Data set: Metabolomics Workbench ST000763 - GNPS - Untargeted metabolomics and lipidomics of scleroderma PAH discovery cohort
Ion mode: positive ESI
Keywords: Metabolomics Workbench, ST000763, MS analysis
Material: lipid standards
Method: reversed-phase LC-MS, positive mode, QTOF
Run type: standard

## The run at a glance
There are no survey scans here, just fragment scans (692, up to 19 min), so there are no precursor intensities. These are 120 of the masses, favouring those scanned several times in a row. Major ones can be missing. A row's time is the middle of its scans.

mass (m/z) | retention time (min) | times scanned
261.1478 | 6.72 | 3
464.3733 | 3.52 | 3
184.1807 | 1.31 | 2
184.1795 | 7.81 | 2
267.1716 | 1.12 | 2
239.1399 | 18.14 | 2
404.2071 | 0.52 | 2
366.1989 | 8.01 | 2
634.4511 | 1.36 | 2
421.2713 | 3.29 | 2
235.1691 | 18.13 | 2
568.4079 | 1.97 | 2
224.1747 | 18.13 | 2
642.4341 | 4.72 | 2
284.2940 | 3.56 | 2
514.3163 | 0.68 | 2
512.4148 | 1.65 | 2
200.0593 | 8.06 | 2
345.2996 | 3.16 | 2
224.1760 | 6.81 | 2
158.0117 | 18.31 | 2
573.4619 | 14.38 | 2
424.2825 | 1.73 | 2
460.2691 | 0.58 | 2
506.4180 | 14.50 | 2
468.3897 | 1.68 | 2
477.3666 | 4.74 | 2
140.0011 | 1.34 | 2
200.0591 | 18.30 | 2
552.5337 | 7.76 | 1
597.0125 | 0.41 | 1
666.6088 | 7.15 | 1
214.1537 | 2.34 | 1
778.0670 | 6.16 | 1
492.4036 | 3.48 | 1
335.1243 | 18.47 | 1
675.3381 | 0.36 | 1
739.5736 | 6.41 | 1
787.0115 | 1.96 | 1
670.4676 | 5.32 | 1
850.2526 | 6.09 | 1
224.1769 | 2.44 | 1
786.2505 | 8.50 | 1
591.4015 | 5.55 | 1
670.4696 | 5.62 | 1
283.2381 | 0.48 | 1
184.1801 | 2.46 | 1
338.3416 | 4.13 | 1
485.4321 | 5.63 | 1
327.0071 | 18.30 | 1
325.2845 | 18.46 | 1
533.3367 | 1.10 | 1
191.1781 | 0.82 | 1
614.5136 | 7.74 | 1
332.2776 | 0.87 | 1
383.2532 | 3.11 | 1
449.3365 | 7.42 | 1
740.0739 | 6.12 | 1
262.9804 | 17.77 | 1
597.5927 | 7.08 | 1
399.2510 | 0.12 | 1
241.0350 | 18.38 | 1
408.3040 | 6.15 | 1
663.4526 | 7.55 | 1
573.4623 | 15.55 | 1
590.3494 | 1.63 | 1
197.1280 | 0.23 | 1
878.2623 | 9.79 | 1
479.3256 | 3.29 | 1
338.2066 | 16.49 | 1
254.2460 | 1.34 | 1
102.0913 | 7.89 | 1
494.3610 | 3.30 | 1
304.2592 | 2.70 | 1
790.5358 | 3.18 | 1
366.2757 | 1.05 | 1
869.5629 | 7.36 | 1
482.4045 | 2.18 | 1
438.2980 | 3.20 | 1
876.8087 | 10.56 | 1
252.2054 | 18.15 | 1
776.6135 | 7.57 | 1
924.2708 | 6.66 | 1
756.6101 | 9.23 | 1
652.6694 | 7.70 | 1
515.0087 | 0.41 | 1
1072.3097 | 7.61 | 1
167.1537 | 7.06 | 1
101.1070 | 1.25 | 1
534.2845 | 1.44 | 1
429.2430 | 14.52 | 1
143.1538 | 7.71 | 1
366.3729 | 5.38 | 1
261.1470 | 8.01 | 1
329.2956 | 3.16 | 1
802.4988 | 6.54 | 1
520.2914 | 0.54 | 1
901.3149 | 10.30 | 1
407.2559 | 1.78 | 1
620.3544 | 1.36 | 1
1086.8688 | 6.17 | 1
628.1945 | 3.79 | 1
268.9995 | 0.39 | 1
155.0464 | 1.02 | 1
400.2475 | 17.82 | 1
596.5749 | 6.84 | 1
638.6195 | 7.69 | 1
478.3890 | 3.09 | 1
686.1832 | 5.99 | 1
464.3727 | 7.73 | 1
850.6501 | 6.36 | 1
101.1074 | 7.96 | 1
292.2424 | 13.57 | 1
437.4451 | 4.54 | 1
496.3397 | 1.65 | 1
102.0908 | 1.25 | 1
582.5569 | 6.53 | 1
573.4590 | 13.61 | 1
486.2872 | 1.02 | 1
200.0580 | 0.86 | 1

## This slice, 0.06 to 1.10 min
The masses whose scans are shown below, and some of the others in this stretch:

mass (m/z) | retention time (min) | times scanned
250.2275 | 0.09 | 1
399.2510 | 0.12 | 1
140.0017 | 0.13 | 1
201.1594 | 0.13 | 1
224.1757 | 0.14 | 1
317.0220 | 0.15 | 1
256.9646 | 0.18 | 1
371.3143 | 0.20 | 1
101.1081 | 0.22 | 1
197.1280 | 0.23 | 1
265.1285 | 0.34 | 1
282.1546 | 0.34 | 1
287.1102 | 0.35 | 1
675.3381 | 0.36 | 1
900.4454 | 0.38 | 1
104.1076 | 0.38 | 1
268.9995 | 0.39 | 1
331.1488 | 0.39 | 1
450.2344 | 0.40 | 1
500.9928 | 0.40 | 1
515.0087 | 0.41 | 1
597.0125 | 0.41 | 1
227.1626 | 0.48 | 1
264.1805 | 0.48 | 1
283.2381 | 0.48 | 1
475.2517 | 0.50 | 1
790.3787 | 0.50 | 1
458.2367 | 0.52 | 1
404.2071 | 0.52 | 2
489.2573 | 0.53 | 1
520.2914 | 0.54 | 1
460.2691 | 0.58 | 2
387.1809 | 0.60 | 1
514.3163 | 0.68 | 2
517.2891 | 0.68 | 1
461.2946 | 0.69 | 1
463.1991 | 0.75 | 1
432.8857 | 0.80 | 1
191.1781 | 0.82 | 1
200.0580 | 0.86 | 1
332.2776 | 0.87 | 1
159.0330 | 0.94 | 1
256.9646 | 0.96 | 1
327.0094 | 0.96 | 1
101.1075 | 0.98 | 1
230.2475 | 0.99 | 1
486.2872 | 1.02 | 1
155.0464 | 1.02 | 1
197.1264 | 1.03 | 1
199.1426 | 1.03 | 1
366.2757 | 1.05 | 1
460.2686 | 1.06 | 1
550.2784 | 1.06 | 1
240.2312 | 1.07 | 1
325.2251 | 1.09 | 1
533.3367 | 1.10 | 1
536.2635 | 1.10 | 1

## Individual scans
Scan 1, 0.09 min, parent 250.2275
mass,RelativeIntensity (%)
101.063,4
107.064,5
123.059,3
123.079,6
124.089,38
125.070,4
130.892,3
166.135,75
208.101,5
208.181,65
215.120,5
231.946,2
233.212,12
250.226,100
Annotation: Tentative composition C15H28N3+. A better scan would help confirm this.
Peak formulas, by exact mass:
  166.135: C9H16N3+ (loss of C6H12)
  208.181: C12H22N3+ (loss of C3H6)
  250.226: C15H28N3+ precursor

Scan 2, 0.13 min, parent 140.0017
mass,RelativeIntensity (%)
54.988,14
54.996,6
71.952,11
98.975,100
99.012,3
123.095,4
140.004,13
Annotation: Likely inorganic or metal-containing ion.

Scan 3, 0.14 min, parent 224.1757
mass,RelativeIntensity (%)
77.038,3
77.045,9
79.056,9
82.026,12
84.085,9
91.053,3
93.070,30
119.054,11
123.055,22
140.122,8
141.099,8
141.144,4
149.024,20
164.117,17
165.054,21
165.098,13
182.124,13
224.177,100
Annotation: Fragments with one fitting formula: 93.070 C7H9+, 77.038 C6H5+. No confident formula. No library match.

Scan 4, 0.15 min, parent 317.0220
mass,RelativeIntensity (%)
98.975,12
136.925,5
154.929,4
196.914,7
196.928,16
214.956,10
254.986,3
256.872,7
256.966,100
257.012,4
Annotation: Likely inorganic or metal-containing ion.

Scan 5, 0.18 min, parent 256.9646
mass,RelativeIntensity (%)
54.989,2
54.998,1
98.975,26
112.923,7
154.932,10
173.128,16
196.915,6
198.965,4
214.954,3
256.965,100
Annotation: Likely inorganic or metal-containing ion.

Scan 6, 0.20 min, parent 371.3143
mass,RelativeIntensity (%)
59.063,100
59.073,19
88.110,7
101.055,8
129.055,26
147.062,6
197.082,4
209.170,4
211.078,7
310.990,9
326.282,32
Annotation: The ion is C22H43O4+. A better scan would help confirm this.

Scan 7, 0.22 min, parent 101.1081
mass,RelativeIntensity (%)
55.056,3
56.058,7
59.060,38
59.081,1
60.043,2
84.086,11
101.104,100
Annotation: Mass differences fit C3H6 to 59.060. Fragments with one fitting formula: 59.060 C2H7N2+. No confident formula. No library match.

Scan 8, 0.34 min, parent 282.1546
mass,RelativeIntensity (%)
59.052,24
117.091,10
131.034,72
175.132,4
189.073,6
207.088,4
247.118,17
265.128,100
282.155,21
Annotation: Likely formula C11H20O7 ([M+NH4]+, ion C11H24NO7+). Likely class: Carboxylic acids and derivatives.
Peak formulas, by exact mass:
  117.091: C6H13O2+ (loss of C5H11NO5)
  131.034: C5H7O4+
  207.088: C8H15O6+ (loss of C3H9NO)
  247.118: C11H19O6+ (loss of H2O + NH3)
  265.128: C11H21O7+ (loss of NH3)
  282.155: C11H24NO7+ precursor

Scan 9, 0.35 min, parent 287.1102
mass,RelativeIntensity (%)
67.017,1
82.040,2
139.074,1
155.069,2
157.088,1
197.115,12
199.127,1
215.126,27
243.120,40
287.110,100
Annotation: Elutes with scan 8, and the two masses fit one molecule, C11H20O7, as [M+NH4]+ there and [M+Na]+ here. That would make the ion C11H20NaO7+.
Ranked candidates for C11H20O7 [M+Na]+:
  O=C(O)C(=O)OCCCOCCCOCCCO (in silico) (9%)
  CC(O)COC(C)COC(C)COC(=O)C(=O)O (in silico) (7%)
  not listed (84%)
Peak formulas, by exact mass:
  155.069: C6H12NaO3+ (loss of C5H8O4)
  197.115: C9H18NaO3+ (loss of C2H2O4)
  215.126: C9H20NaO4+ (loss of C2O3)
  243.120: C10H20NaO5+ (loss of CO2)
  287.110: C11H20NaO7+ precursor

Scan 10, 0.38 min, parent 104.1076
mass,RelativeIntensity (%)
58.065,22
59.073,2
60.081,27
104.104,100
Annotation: Mass differences fit C2H6O to 58.065. Fragments with one fitting formula: 60.081 C3H10N+, 58.065 C3H8N+. Candidate ion formulas, none certain: C5H14NO+ 0.16. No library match.

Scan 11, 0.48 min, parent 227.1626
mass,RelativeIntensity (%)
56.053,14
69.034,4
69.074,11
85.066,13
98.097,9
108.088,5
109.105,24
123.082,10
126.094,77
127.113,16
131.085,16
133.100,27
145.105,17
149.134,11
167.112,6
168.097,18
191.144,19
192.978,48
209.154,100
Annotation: No confident formula. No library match.

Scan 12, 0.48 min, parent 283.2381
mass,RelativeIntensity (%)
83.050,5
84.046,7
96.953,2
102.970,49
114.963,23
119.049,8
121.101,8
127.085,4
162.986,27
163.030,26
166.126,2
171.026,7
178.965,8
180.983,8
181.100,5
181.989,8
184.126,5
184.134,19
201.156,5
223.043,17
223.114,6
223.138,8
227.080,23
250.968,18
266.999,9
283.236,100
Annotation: Fragments with one fitting formula: 121.101 C9H13+, 84.046 C4H6NO+, 83.050 C5H7O+. No confident formula. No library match.

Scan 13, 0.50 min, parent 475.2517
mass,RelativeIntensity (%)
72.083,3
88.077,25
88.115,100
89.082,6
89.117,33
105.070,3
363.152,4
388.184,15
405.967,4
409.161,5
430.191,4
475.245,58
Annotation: Tentative composition C27H32N5O3+. What was isolated is the M+1 isotope of that ion.

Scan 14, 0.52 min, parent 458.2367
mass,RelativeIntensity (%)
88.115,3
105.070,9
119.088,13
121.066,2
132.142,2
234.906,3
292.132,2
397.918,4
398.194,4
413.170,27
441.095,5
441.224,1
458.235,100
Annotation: Fragments with one fitting formula: 121.066 C8H9O+, 105.070 C8H9+. No confident formula. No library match.

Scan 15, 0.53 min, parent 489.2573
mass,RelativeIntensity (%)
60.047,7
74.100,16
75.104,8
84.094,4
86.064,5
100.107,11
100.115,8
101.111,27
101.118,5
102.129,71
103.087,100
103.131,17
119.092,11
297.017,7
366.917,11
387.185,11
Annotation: Fragments with one fitting formula: 103.087 C4H11N2O+, 102.129 C6H16N+. No confident formula. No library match.

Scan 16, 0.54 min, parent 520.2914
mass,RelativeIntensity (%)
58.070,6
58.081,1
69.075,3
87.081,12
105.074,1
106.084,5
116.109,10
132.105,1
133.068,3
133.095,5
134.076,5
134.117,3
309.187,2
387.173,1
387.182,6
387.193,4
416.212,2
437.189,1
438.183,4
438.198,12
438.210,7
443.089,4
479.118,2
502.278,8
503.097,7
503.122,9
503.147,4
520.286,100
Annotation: Fragments with one fitting formula: 134.117 C6H16NO2+, 87.081 C5H11O+. No confident formula. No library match.

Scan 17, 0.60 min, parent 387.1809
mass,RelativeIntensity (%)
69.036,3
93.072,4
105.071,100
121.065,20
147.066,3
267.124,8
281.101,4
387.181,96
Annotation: Likely formula C22H26O6 ([M+H]+, ion C22H27O6+).
Ranked candidates for C22H26O6 [M+H]+:
  Cc1ccc(C2OC3COC(c4ccc(C)cc4)OC3C(C(O)CO)O2)cc1 (51%)
  Cc1ccc(C2OCC(C3OC(c4ccc(C)cc4)OC3C(O)CO)O2)cc1 (5%)
  Cc1ccc(C2OCC(C(O)C(O)C3COC(c4ccc(C)cc4)O3)O2)cc1 (4%)
  not listed (40%)
Peak formulas, by exact mass:
  105.071: C8H9+
  121.065: C8H9O+
  267.124: C14H19O5+ (loss of C8H8O)
  387.181: C22H27O6+ precursor

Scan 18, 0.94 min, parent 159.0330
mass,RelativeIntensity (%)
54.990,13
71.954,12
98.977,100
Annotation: Likely inorganic or metal-containing ion.

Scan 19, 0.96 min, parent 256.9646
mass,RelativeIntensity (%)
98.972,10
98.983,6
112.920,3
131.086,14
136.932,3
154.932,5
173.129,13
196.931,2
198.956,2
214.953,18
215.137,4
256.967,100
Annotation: Likely inorganic or metal-containing ion.

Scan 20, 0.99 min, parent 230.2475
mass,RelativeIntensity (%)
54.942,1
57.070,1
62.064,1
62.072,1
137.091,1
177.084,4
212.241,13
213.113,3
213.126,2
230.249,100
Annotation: Tentative composition C14H32NO+.

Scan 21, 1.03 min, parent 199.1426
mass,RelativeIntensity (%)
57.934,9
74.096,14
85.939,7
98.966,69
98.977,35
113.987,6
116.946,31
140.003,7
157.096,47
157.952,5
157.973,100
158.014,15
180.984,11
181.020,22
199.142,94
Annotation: Mass differences fit C3H6 to 157.096. Fragments with one fitting formula: 74.096 C4H12N+. No confident formula. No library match.

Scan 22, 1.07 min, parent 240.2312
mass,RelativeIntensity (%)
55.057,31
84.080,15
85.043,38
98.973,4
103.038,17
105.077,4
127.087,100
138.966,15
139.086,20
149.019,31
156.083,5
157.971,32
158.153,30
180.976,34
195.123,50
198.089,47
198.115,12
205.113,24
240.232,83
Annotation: Tentative composition C15H30NO+. The call may need more than this one scan.

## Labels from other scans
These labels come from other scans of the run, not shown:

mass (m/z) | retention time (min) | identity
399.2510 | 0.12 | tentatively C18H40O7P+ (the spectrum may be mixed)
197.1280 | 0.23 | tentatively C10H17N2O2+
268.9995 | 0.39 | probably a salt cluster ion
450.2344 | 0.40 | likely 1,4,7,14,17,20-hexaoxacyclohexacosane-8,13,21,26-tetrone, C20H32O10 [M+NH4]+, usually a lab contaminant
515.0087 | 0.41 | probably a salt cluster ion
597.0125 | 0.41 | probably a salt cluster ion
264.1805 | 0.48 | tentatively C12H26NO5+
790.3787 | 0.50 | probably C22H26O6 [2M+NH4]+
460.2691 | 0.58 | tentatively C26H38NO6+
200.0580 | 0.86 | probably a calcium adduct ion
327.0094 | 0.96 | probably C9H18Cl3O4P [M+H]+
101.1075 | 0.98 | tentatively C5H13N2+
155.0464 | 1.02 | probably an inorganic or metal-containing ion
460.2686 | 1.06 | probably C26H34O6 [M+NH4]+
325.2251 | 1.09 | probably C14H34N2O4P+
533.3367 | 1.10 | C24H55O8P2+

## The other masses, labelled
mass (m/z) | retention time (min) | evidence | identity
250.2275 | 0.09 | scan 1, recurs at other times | tentatively C15H28N3+ (perhaps background, or a peak's tail)
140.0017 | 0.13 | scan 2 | probably an inorganic or metal-containing ion
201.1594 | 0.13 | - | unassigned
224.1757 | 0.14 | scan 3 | unassigned
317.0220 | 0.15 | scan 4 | probably an inorganic or metal-containing ion
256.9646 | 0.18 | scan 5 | probably an inorganic or metal-containing ion
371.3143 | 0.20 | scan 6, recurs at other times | probably C22H43O4+ (perhaps background, or a peak's tail)
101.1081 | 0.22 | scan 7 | unassigned
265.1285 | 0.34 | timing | probably [M+H]+ of the molecule that gives 282.1546 (C11H20O7)
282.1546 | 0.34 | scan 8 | probably C11H20O7 [M+NH4]+
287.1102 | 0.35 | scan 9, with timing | probably [M+Na]+ of the molecule that gives 282.1546 (C11H20O7)
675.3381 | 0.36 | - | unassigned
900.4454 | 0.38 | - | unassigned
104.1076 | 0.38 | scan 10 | unassigned
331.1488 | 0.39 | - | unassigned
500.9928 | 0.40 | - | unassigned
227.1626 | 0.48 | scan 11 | unassigned
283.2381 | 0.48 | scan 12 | unassigned
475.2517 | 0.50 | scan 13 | perhaps an isotope peak of C27H32N5O3+
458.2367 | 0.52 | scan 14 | unassigned
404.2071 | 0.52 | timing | probably [M+NH4]+ of the molecule that gives 387.1809 (C22H26O6)
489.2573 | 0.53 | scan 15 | unassigned
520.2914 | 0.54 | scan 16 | unassigned
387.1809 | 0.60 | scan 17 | probably C22H26O6 [M+H]+
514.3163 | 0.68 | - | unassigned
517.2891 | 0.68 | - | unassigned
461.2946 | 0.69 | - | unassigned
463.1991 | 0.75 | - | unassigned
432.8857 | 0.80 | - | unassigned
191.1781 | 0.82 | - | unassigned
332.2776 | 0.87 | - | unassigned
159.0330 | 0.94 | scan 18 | probably an inorganic or metal-containing ion
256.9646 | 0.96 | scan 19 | probably an inorganic or metal-containing ion
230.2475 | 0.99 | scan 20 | tentatively C14H32NO+
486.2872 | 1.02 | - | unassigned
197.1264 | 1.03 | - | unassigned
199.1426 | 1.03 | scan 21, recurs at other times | unassigned (perhaps background, or a peak's tail)
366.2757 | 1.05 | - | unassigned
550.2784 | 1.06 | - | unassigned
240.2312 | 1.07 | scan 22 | tentatively C15H30NO+
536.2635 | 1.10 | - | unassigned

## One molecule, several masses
- At 0.34 min, 3 masses probably come from one molecule, C11H20O7: 282.1546 [M+NH4]+, 265.1285 [M+H]+ and 287.1102 [M+Na]+.
- At 0.60 min, 2 masses probably come from one molecule, C22H26O6: 387.1809 [M+H]+ and 404.2071 [M+NH4]+.